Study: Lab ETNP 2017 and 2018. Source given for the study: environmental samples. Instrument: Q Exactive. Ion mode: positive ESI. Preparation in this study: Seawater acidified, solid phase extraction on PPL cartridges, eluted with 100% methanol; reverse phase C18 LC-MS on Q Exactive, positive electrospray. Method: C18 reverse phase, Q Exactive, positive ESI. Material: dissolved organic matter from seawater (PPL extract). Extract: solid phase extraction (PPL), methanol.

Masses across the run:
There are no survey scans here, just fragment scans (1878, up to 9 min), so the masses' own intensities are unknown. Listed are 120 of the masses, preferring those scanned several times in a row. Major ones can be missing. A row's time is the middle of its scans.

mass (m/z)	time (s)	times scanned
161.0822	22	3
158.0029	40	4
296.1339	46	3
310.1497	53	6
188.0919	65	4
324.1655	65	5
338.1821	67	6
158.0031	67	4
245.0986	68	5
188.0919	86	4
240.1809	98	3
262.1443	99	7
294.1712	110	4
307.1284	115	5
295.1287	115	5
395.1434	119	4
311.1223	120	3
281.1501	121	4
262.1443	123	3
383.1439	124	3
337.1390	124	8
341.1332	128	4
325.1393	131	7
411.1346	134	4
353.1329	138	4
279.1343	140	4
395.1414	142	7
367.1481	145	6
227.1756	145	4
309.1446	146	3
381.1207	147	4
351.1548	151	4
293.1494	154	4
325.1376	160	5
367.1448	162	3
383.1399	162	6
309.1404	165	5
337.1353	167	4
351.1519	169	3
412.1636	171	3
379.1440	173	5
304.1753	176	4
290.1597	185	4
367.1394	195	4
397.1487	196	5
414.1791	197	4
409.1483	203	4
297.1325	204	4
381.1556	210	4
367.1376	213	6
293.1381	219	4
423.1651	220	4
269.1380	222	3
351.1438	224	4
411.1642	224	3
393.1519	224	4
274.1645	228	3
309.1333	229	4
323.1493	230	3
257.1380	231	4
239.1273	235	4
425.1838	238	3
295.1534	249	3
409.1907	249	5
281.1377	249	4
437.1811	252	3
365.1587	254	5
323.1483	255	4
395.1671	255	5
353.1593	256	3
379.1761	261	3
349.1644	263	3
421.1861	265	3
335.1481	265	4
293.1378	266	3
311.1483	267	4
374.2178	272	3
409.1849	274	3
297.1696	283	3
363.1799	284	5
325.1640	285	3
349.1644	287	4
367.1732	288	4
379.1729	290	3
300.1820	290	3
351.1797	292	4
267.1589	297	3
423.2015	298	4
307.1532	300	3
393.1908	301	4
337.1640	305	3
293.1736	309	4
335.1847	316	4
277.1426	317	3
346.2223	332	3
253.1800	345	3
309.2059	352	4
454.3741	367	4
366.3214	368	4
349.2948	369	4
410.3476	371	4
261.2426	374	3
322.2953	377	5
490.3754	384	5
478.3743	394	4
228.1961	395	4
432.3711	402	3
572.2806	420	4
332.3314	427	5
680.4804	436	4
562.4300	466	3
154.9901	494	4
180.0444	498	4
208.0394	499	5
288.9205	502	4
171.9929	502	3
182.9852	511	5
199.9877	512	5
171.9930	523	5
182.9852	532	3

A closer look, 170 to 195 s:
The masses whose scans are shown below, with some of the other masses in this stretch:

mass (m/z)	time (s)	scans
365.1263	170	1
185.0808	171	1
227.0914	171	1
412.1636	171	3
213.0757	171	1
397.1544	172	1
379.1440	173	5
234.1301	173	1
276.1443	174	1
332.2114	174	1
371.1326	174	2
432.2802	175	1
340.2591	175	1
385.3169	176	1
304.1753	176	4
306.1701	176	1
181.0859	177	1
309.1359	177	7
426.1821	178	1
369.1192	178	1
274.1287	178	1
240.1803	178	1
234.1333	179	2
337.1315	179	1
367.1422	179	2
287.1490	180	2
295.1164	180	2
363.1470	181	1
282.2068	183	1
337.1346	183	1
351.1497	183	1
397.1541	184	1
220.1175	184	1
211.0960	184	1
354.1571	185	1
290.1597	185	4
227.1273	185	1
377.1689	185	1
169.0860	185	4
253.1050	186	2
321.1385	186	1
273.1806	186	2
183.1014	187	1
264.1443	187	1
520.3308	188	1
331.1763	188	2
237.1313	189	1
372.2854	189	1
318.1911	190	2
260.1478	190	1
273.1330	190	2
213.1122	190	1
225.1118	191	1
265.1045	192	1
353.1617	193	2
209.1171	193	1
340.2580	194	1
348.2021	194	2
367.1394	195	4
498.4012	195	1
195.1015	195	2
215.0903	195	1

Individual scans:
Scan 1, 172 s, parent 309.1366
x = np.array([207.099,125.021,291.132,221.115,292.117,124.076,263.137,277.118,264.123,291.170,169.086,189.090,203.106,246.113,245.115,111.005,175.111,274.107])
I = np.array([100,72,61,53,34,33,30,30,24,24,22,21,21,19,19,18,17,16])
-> Small ions: 124.076 C7H10NO+.

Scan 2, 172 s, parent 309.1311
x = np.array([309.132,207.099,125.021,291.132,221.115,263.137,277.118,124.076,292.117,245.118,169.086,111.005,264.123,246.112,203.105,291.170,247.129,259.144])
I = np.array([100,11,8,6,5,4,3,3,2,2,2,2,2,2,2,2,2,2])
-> Ion C14H22NaO6+, likely [M+Na]+ of C14H22O6; structure open. Another ion of the same compound would help confirm this. Confidence 0.84.
Peak formulas, by exact mass: 309.132 = C14H22NaO6+ (precursor); 221.115 = C11H18NaO3+ loss of C3H4O3; 207.099 = C10H16NaO3+ loss of C4H6O3; 203.105 = C11H16NaO2+ loss of C3H6O4; 169.086 = C9H13O3+ loss of C5H9NaO3; 125.021 = C4H6NaO3+ loss of C10H16O3; 111.005 = C3H4NaO3+ loss of C11H18O3

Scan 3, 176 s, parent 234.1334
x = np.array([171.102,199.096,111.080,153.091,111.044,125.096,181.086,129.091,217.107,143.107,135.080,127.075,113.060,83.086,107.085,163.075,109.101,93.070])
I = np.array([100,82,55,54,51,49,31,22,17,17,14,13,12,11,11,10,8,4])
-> Composition C10H20NO5+; not identified further. Confidence 1.00.
Peak formulas, by exact mass: 217.107 = C10H17O5+ loss of NH3; 199.096 = C10H15O4+ loss of H2O + NH3; 181.086 = C10H13O3+ loss of 2 H2O + NH3; 171.102 = C9H15O3+ loss of CH5NO2; 163.075 = C10H11O2+; 153.091 = C9H13O2+; 143.107 = C8H15O2+ loss of C2H5NO3; 135.080 = C9H11O+; 129.091 = C7H13O2+ loss of C3H7NO3; 127.075 = C7H11O2+ loss of C3H9NO3; 125.096 = C8H13O+ loss of C2H7NO4; 113.060 = C6H9O2+ loss of C4H11NO3; 111.080 = C7H11O+ loss of C3H9NO4; 111.044 = C6H7O2+; 109.101 = C8H13+ loss of C2H7NO5; 107.085 = C8H11+; 93.070 = C7H9+; 83.086 = C6H11+ loss of C4H9NO5

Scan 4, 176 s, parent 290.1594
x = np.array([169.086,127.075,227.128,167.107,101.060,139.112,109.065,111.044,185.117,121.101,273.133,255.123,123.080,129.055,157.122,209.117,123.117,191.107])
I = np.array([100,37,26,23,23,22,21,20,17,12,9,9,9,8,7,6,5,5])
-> Composition C13H24NO6+; not identified further. Confidence 0.99.
Peak formulas, by exact mass: 273.133 = C13H21O6+ loss of NH3; 255.123 = C13H19O5+ loss of H2O + NH3; 227.128 = C12H19O4+ loss of CH5NO2; 209.117 = C12H17O3+; 191.107 = C12H15O2+; 185.117 = C10H17O3+ loss of C3H7NO3; 169.086 = C9H13O3+ loss of C4H11NO3; 167.107 = C10H15O2+ loss of C3H9NO4; 157.122 = C9H17O2+ loss of C4H7NO4; 139.112 = C9H15O+ loss of C4H9NO5; 129.055 = C6H9O3+ loss of C7H15NO3; 127.075 = C7H11O2+ loss of C6H13NO4; 123.117 = C9H15+ loss of C4H9NO6; 111.044 = C6H7O2+ loss of C7H17NO4; 109.065 = C7H9O+ loss of C6H15NO5; 101.060 = C5H9O2+ loss of C8H15NO4

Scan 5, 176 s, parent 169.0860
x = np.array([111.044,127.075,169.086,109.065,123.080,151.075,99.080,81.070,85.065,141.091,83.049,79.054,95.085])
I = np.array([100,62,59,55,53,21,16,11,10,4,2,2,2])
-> Composition C9H13O3+; not identified further. Confidence 1.00.
Peak formulas, by exact mass: 169.086 = C9H13O3+ (precursor); 151.075 = C9H11O2+ loss of H2O; 127.075 = C7H11O2+ loss of C2H2O; 111.044 = C6H7O2+ loss of C3H6O; 109.065 = C7H9O+ loss of C2H4O2; 99.080 = C6H11O+ loss of C3H2O2; 85.065 = C5H9O+ loss of C4H4O2; 81.070 = C6H9+ loss of C3H4O3

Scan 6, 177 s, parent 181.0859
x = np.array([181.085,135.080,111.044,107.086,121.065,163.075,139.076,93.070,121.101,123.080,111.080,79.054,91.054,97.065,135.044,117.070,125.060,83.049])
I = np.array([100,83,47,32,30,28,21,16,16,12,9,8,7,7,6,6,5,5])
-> Composition C10H13O3+; not identified further. Confidence 1.00.
Peak formulas, by exact mass: 181.085 = C10H13O3+ (precursor); 163.075 = C10H11O2+ loss of H2O; 139.076 = C8H11O2+ loss of C2H2O; 135.080 = C9H11O+ loss of CH2O2; 135.044 = C8H7O2+ loss of C2H6O; 125.060 = C7H9O2+ loss of C3H4O; 121.065 = C8H9O+ loss of C2H4O2; 117.070 = C9H9+ loss of CH2O2 + H2O; 111.080 = C7H11O+ loss of C3H2O2; 111.044 = C6H7O2+ loss of C4H6O; 107.086 = C8H11+ loss of C2H2O3; 97.065 = C6H9O+ loss of C4H4O2; 93.070 = C7H9+ loss of C3H4O3; 91.054 = C7H7+ loss of C3H6O3; 83.049 = C5H7O+ loss of C5H6O2; 79.054 = C6H7+ loss of C4H6O3

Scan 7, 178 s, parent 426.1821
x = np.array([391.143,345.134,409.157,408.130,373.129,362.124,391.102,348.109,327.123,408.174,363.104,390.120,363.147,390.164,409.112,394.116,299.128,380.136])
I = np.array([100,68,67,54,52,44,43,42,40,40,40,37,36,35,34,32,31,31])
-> Likely iron adduct ion: FeC17H35N2O5Na+. Confidence 0.62.

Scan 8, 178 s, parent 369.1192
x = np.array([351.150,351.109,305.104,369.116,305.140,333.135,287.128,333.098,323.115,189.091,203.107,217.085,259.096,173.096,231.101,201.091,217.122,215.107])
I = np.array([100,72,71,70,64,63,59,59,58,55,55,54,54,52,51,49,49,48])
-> Best ion formula, uncertain: C17H21O9+. Confidence 0.68.
Peak formulas, by exact mass: 369.116 = C17H21O9+ (precursor); 333.098 = C17H17O7+ loss of 2 H2O; 259.096 = C15H15O4+ loss of C2H6O5; 231.101 = C14H15O3+ loss of C3H6O6; 217.122 = C14H17O2+ loss of C3H4O7; 217.085 = C13H13O3+ loss of C4H8O6; 215.107 = C14H15O2+ loss of C3H6O7; 203.107 = C13H15O2+ loss of C4H6O7; 201.091 = C13H13O2+ loss of C4H8O7; 189.091 = C12H13O2+ loss of C5H8O7; 173.096 = C12H13O+ loss of C5H8O8

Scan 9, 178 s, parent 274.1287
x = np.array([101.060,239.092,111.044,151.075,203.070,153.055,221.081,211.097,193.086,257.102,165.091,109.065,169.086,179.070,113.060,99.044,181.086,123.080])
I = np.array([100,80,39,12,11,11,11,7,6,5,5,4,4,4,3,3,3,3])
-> Composition C12H20NO6+; not identified further. Confidence 0.99.
Peak formulas, by exact mass: 257.102 = C12H17O6+ loss of NH3; 239.092 = C12H15O5+ loss of H2O + NH3; 221.081 = C12H13O4+ loss of 2 H2O + NH3; 211.097 = C11H15O4+ loss of CH5NO2; 203.070 = C12H11O3+; 193.086 = C11H13O3+; 165.091 = C10H13O2+ loss of C2H7NO4; 153.055 = C8H9O3+ loss of C4H11NO3; 151.075 = C9H11O2+ loss of C3H9NO4; 111.044 = C6H7O2+ loss of C6H13NO4; 109.065 = C7H9O+ loss of C5H11NO5; 101.060 = C5H9O2+ loss of C7H11NO4

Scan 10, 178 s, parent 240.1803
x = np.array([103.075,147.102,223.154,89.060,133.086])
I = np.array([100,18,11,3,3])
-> Best structure, with high confidence: Tetraglyme, COCCOCCOCCOCCOC (C10H22O5, [M+NH4]+). Confidence 0.97. Likely class: Organooxygen compounds.
Peak formulas, by exact mass: 223.154 = C10H23O5+ loss of NH3; 147.102 = C7H15O3+; 103.075 = C5H11O2+
Candidates for C10H22O5 [M+NH4]+, with the chance of each: Tetraglyme, COCCOCCOCCOCCOC, p=0.97; other, p=0.03

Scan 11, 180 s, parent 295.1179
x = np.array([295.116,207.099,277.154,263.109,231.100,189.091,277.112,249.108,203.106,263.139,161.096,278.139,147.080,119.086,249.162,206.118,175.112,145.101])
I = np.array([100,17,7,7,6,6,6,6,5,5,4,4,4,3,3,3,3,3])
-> Losses from the precursor: C6H8O6 to 119.086. Small ions: 145.101 C11H13+, 119.086 C9H11+.

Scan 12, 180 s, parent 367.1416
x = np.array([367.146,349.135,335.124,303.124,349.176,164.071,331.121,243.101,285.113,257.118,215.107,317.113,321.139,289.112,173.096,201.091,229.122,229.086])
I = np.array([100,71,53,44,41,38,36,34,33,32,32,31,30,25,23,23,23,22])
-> Losses from the precursor: 2 H2O to 331.121.

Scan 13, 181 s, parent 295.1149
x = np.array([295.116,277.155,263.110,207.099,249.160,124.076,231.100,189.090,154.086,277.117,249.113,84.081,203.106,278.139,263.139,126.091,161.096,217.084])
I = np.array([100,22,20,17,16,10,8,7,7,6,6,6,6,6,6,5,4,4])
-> Small ions: 154.086 C8H12NO2+, 126.091 C7H12NO+, 124.076 C7H10NO+, 84.081 C5H10N+. Often a marker: 84.081 (lysine or pipecolate immonium); isomers are possible.

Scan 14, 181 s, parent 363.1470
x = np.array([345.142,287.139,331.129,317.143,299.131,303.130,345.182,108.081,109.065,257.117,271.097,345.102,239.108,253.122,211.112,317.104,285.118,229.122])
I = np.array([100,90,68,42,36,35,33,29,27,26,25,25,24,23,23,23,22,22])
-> Likely calcium adduct ion: CaC16H25N3O4+. Confidence 0.52.

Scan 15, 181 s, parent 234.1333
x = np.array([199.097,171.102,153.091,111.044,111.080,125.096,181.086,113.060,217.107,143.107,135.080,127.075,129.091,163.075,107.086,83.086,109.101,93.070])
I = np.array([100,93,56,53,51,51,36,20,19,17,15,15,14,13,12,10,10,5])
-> Composition C10H20NO5+; not identified further. Confidence 1.00.
Peak formulas, by exact mass: 217.107 = C10H17O5+ loss of NH3; 199.097 = C10H15O4+ loss of H2O + NH3; 181.086 = C10H13O3+ loss of 2 H2O + NH3; 171.102 = C9H15O3+ loss of CH5NO2; 163.075 = C10H11O2+; 153.091 = C9H13O2+; 143.107 = C8H15O2+ loss of C2H5NO3; 135.080 = C9H11O+; 129.091 = C7H13O2+ loss of C3H7NO3; 127.075 = C7H11O2+ loss of C3H9NO3; 125.096 = C8H13O+ loss of C2H7NO4; 113.060 = C6H9O2+ loss of C4H11NO3; 111.080 = C7H11O+ loss of C3H9NO4; 111.044 = C6H7O2+; 109.101 = C8H13+ loss of C2H7NO5; 107.086 = C8H11+; 93.070 = C7H9+; 83.086 = C6H11+ loss of C4H9NO5

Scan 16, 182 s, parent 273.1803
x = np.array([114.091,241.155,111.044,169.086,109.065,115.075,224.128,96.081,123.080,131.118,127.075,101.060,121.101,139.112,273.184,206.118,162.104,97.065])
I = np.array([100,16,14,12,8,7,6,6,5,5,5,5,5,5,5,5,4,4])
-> Tentatively 5-(6-acetamidohexanoylamino)pentanoic acid, CC(=O)NCCCCCC(=O)NCCCCC(=O)O or a related isomer (C13H24N2O4, [M+H]+). Confidence 0.51. Likely class: Fatty Acyls.
Peak formulas, by exact mass: 273.184 = C13H25N2O4+ (precursor); 241.155 = C12H21N2O3+ loss of CH4O; 224.128 = C12H18NO3+; 206.118 = C12H16NO2+; 169.086 = C9H13O3+ loss of C4H12N2O; 139.112 = C9H15O+ loss of C4H10N2O3; 131.118 = C6H15N2O+ loss of C7H10O3; 127.075 = C7H11O2+ loss of C6H14N2O2; 115.075 = C6H11O2+ loss of C7H14N2O2; 114.091 = C6H12NO+ loss of C7H13NO3; 111.044 = C6H7O2+ loss of C7H18N2O2; 109.065 = C7H9O+ loss of C6H16N2O3; 101.060 = C5H9O2+ loss of C8H16N2O2; 97.065 = C6H9O+ loss of C7H16N2O3; 96.081 = C6H10N+ loss of C7H15NO4

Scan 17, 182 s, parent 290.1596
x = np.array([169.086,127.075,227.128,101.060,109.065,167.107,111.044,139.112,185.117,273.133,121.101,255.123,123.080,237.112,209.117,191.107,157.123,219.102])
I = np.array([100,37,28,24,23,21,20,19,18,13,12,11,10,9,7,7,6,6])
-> Composition C13H24NO6+; not identified further. Confidence 0.99.
Peak formulas, by exact mass: 273.133 = C13H21O6+ loss of NH3; 255.123 = C13H19O5+ loss of H2O + NH3; 237.112 = C13H17O4+ loss of 2 H2O + NH3; 227.128 = C12H19O4+ loss of CH5NO2; 219.102 = C13H15O3+; 209.117 = C12H17O3+; 191.107 = C12H15O2+; 185.117 = C10H17O3+ loss of C3H7NO3; 169.086 = C9H13O3+ loss of C4H11NO3; 167.107 = C10H15O2+ loss of C3H9NO4; 157.123 = C9H17O2+ loss of C4H7NO4; 139.112 = C9H15O+ loss of C4H9NO5; 127.075 = C7H11O2+ loss of C6H13NO4; 111.044 = C6H7O2+ loss of C7H17NO4; 109.065 = C7H9O+ loss of C6H15NO5; 101.060 = C5H9O2+ loss of C8H15NO4

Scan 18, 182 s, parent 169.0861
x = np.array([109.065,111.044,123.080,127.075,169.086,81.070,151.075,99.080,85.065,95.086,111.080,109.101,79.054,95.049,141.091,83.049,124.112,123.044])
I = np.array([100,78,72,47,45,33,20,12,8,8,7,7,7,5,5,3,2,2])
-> Composition C9H13O3+; not identified further. Confidence 1.00.
Peak formulas, by exact mass: 169.086 = C9H13O3+ (precursor); 151.075 = C9H11O2+ loss of H2O; 141.091 = C8H13O2+ loss of CO; 127.075 = C7H11O2+ loss of C2H2O; 111.080 = C7H11O+ loss of C2H2O2; 111.044 = C6H7O2+ loss of C3H6O; 109.065 = C7H9O+ loss of C2H4O2; 99.080 = C6H11O+ loss of C3H2O2; 95.086 = C7H11+ loss of C2H2O3; 95.049 = C6H7O+ loss of C3H6O2; 85.065 = C5H9O+ loss of C4H4O2; 81.070 = C6H9+ loss of C3H4O3; 79.054 = C6H7+ loss of C3H6O3

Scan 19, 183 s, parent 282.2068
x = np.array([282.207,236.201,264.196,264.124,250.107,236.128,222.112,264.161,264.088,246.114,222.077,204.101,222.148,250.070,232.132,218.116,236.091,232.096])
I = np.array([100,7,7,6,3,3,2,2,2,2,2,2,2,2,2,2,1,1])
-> Best ion formula, uncertain: C16H28NO3+.

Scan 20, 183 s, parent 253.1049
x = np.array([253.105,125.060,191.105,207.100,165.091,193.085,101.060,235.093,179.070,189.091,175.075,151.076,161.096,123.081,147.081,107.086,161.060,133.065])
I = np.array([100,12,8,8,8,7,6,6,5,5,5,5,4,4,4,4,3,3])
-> Best ion formula, uncertain: C11H18NaO5+. Confidence 0.54.
Peak formulas, by exact mass: 253.105 = C11H18NaO5+ (precursor); 235.093 = C11H16NaO4+ loss of H2O; 191.105 = C10H16NaO2+ loss of CH2O3; 179.070 = C10H11O3+; 175.075 = C11H11O2+; 165.091 = C10H13O2+; 161.096 = C11H13O+; 161.060 = C10H9O2+; 151.076 = C9H11O2+; 147.081 = C10H11O+; 133.065 = C9H9O+; 125.060 = C7H9O2+ loss of C4H9NaO3; 107.086 = C8H11+ loss of C3H7NaO5; 101.060 = C5H9O2+ loss of C6H9NaO3

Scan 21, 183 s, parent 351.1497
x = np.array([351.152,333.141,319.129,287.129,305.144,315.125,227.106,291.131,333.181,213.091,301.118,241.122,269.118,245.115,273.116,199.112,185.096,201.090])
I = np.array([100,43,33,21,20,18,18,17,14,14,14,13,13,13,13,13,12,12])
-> Likely calcium adduct ion: CaC12H29N3O4S+. Confidence 0.58.

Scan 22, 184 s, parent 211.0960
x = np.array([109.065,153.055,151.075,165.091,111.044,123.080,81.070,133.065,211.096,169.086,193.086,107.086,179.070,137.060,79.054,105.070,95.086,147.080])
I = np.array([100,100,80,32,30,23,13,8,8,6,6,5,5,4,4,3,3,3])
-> Composition C11H15O4+; not identified further. Confidence 1.00.
Peak formulas, by exact mass: 211.096 = C11H15O4+ (precursor); 193.086 = C11H13O3+ loss of H2O; 179.070 = C10H11O3+ loss of CH4O; 169.086 = C9H13O3+ loss of C2H2O; 165.091 = C10H13O2+ loss of CH2O2; 153.055 = C8H9O3+ loss of C3H6O; 151.075 = C9H11O2+ loss of C2H4O2; 137.060 = C8H9O2+ loss of C3H6O2; 133.065 = C9H9O+ loss of C2H6O3; 111.044 = C6H7O2+ loss of C5H8O2; 109.065 = C7H9O+ loss of C4H6O3; 107.086 = C8H11+ loss of C3H4O4; 81.070 = C6H9+ loss of C5H6O4

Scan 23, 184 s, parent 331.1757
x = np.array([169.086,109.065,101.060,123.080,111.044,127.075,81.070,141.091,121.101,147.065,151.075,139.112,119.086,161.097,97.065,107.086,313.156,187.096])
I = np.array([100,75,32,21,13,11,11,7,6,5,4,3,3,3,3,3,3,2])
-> Best ion formula, uncertain: C16H27O7+. Confidence 0.82.
Peak formulas, by exact mass: 169.086 = C9H13O3+ loss of C7H14O4; 147.065 = C6H11O4+ loss of C10H16O3; 141.091 = C8H13O2+ loss of C8H14O5; 127.075 = C7H11O2+; 111.044 = C6H7O2+; 109.065 = C7H9O+; 101.060 = C5H9O2+; 81.070 = C6H9+

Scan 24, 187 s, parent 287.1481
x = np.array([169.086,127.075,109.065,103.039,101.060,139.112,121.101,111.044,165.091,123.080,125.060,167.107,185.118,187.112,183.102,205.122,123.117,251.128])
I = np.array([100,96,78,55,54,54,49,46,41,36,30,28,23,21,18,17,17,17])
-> Composition C14H23O6+; not identified further. Confidence 0.93.
Peak formulas, by exact mass: 251.128 = C14H19O4+ loss of 2 H2O; 205.122 = C13H17O2+; 187.112 = C13H15O+; 185.118 = C10H17O3+ loss of C4H6O3; 183.102 = C10H15O3+ loss of C4H8O3; 169.086 = C9H13O3+ loss of C5H10O3; 167.107 = C10H15O2+ loss of C4H8O4; 165.091 = C10H13O2+ loss of C4H10O4; 139.112 = C9H15O+ loss of C5H8O5; 127.075 = C7H11O2+ loss of C7H12O4; 125.060 = C7H9O2+ loss of C7H14O4; 123.117 = C9H15+ loss of C5H8O6; 111.044 = C6H7O2+ loss of C8H16O4; 109.065 = C7H9O+ loss of C7H14O5; 103.039 = C4H7O3+ loss of C10H16O3; 101.060 = C5H9O2+ loss of C9H14O4

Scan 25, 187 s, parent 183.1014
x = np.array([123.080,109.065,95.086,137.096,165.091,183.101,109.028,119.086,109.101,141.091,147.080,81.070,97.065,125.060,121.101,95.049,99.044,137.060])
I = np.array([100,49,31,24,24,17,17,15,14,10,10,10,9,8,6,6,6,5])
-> Composition C10H15O3+; not identified further. Confidence 0.99.
Peak formulas, by exact mass: 183.101 = C10H15O3+ (precursor); 165.091 = C10H13O2+ loss of H2O; 147.080 = C10H11O+ loss of 2 H2O; 141.091 = C8H13O2+ loss of C2H2O; 137.096 = C9H13O+ loss of CH2O2; 137.060 = C8H9O2+ loss of C2H6O; 125.060 = C7H9O2+ loss of C3H6O; 119.086 = C9H11+ loss of CH2O2 + H2O; 109.101 = C8H13+ loss of C2H2O3; 109.065 = C7H9O+ loss of C3H6O2; 109.028 = C6H5O2+ loss of C4H10O; 99.044 = C5H7O2+ loss of C5H8O; 97.065 = C6H9O+ loss of C4H6O2; 95.086 = C7H11+ loss of C3H4O3; 95.049 = C6H7O+ loss of C4H8O2; 81.070 = C6H9+ loss of C4H6O3

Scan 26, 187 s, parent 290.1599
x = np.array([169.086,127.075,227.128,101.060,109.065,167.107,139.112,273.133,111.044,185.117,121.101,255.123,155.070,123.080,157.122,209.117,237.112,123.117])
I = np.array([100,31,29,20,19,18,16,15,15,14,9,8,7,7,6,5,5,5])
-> Composition C13H24NO6+; not identified further. Confidence 0.99.
Peak formulas, by exact mass: 273.133 = C13H21O6+ loss of NH3; 255.123 = C13H19O5+ loss of H2O + NH3; 237.112 = C13H17O4+ loss of 2 H2O + NH3; 227.128 = C12H19O4+ loss of CH5NO2; 209.117 = C12H17O3+; 185.117 = C10H17O3+ loss of C3H7NO3; 169.086 = C9H13O3+ loss of C4H11NO3; 167.107 = C10H15O2+ loss of C3H9NO4; 157.122 = C9H17O2+ loss of C4H7NO4; 155.070 = C8H11O3+ loss of C5H13NO3; 139.112 = C9H15O+ loss of C4H9NO5; 127.075 = C7H11O2+ loss of C6H13NO4; 123.117 = C9H15+ loss of C4H9NO6; 111.044 = C6H7O2+ loss of C7H17NO4; 109.065 = C7H9O+ loss of C6H15NO5; 101.060 = C5H9O2+ loss of C8H15NO4

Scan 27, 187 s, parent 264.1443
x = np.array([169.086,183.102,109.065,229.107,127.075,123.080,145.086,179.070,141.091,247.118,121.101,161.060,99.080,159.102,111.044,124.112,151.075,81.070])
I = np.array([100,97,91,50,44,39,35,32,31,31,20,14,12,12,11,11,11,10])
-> Composition C11H22NO6+; not identified further. Confidence 1.00.
Peak formulas, by exact mass: 247.118 = C11H19O6+ loss of NH3; 229.107 = C11H17O5+ loss of H2O + NH3; 183.102 = C10H15O3+; 179.070 = C10H11O3+; 169.086 = C9H13O3+; 161.060 = C10H9O2+; 159.102 = C8H15O3+ loss of C3H7NO3; 151.075 = C9H11O2+; 145.086 = C7H13O3+ loss of C4H9NO3; 141.091 = C8H13O2+ loss of C3H9NO4; 127.075 = C7H11O2+ loss of C4H11NO4; 111.044 = C6H7O2+; 109.065 = C7H9O+; 99.080 = C6H11O+ loss of C5H11NO5; 81.070 = C6H9+ loss of C5H13NO6

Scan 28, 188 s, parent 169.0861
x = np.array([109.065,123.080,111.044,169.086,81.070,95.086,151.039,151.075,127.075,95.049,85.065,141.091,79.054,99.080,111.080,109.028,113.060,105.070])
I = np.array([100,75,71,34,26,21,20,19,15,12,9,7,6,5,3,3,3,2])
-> Composition C9H13O3+; not identified further. Confidence 1.00.
Peak formulas, by exact mass: 169.086 = C9H13O3+ (precursor); 151.075 = C9H11O2+ loss of H2O; 141.091 = C8H13O2+ loss of CO; 127.075 = C7H11O2+ loss of C2H2O; 111.044 = C6H7O2+ loss of C3H6O; 109.065 = C7H9O+ loss of C2H4O2; 99.080 = C6H11O+ loss of C3H2O2; 95.086 = C7H11+ loss of C2H2O3; 95.049 = C6H7O+ loss of C3H6O2; 85.065 = C5H9O+ loss of C4H4O2; 81.070 = C6H9+ loss of C3H4O3; 79.054 = C6H7+ loss of C3H6O3

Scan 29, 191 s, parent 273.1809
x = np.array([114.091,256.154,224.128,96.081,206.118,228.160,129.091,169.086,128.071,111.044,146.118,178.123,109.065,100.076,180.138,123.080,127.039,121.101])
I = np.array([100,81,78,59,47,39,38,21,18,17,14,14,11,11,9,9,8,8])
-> Ion C13H25N2O4+, likely [M+H]+ of C13H24N2O4; structure open. Confidence 0.94. Likely class: Fatty Acyls.
Peak formulas, by exact mass: 256.154 = C13H22NO4+ loss of NH3; 228.160 = C12H22NO3+ loss of CH3NO; 224.128 = C12H18NO3+; 206.118 = C12H16NO2+; 180.138 = C11H18NO+ loss of C2H7NO3; 178.123 = C11H16NO+; 169.086 = C9H13O3+ loss of C4H12N2O; 146.118 = C7H16NO2+ loss of C6H9NO2; 129.091 = C7H13O2+ loss of C6H12N2O2; 128.071 = C6H10NO2+ loss of C7H15NO2; 127.039 = C6H7O3+ loss of C7H18N2O; 114.091 = C6H12NO+ loss of C7H13NO3; 111.044 = C6H7O2+ loss of C7H18N2O2; 109.065 = C7H9O+ loss of C6H16N2O3; 100.076 = C5H10NO+ loss of C8H15NO3; 96.081 = C6H10N+ loss of C7H15NO4
Candidates for C13H24N2O4 [M+H]+, with the chance of each: COC(=O)CCCCCNC(=O)CCCCC(N)=O (in silico), p=0.19; other, p=0.81

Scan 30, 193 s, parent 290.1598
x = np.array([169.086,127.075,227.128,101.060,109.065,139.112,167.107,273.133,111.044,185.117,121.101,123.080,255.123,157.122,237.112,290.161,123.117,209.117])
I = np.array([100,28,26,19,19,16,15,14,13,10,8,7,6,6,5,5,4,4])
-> Ion C13H24NO6+, likely [M+NH4]+ of C13H20O6; structure open. Confidence 0.92.
Peak formulas, by exact mass: 290.161 = C13H24NO6+ (precursor); 273.133 = C13H21O6+ loss of NH3; 255.123 = C13H19O5+ loss of H2O + NH3; 237.112 = C13H17O4+ loss of 2 H2O + NH3; 227.128 = C12H19O4+ loss of CH5NO2; 185.117 = C10H17O3+ loss of C3H7NO3; 169.086 = C9H13O3+ loss of C4H11NO3; 167.107 = C10H15O2+ loss of C3H9NO4; 157.122 = C9H17O2+ loss of C4H7NO4; 139.112 = C9H15O+ loss of C4H9NO5; 127.075 = C7H11O2+ loss of C6H13NO4; 123.117 = C9H15+ loss of C4H9NO6; 111.044 = C6H7O2+ loss of C7H17NO4; 109.065 = C7H9O+ loss of C6H15NO5; 101.060 = C5H9O2+ loss of C8H15NO4
Candidates for C13H20O6 [M+NH4]+, with the chance of each: 6,8-dioxotridecanedioic acid, O=C(O)CCCCC(=O)CC(=O)CCCCC(=O)O, p=0.05; CCC1CC(=O)OC(C)CC(=O)OC(C)CC(=O)O1, p=0.03; CC(C)(CC(=O)CC(=O)CC(C)(C)C(=O)O)C(=O)O (in silico), p=0.03; other, p=0.89

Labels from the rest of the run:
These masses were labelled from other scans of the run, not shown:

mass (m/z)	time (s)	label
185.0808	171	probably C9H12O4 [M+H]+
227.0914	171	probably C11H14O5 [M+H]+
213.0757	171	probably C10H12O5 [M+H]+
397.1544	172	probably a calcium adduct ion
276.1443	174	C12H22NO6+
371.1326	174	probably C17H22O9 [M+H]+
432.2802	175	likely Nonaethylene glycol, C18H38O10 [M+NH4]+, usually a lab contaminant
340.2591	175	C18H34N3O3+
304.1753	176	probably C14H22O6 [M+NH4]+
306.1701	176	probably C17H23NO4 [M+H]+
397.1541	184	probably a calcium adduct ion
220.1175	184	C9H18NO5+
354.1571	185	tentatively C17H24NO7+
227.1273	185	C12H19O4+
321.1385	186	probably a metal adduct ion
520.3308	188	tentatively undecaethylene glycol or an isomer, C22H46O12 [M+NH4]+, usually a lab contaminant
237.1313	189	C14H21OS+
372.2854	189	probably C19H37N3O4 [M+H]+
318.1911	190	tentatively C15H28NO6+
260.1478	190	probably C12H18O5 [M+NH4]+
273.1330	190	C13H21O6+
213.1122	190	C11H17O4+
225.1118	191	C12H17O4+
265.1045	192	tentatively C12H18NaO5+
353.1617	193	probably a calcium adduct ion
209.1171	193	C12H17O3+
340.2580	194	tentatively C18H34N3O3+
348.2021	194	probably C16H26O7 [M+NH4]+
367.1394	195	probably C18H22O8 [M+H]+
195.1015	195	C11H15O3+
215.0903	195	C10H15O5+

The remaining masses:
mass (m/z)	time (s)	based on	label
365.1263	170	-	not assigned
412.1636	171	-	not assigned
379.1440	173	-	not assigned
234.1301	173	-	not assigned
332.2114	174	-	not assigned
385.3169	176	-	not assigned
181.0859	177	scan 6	C10H13O3+
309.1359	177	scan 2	probably C14H22O6 [M+Na]+
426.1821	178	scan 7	probably an iron adduct ion
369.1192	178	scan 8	tentatively C17H21O9+
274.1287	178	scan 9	C12H20NO6+
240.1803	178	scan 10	Tetraglyme, C10H22O5 [M+NH4]+, usually a lab contaminant
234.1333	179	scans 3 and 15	C10H20NO5+
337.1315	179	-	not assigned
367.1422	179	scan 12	not assigned
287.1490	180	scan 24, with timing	probably [M+H]+ of the molecule that gives 304.1753 (C14H22O6)
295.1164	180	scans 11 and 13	not assigned
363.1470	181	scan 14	probably a calcium adduct ion
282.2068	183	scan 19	tentatively C16H28NO3+
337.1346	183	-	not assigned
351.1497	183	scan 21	probably a calcium adduct ion
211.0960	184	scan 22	C11H15O4+
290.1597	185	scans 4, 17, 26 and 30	probably C13H20O6 [M+NH4]+
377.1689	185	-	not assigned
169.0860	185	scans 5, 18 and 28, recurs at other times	C9H13O3+ (perhaps background, or a peak's tail)
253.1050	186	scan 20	tentatively C11H18NaO5+
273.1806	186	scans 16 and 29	tentatively 5-(6-acetamidohexanoylamino)pentanoic acid or an isomer, C13H24N2O4 [M+H]+
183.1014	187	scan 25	C10H15O3+
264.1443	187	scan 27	C11H22NO6+
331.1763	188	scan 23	tentatively C16H27O7+
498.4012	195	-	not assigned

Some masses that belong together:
- At 176 s, 2 masses probably come from one molecule, C14H22O6: 304.1753 [M+NH4]+ and 287.1490 [M+H]+.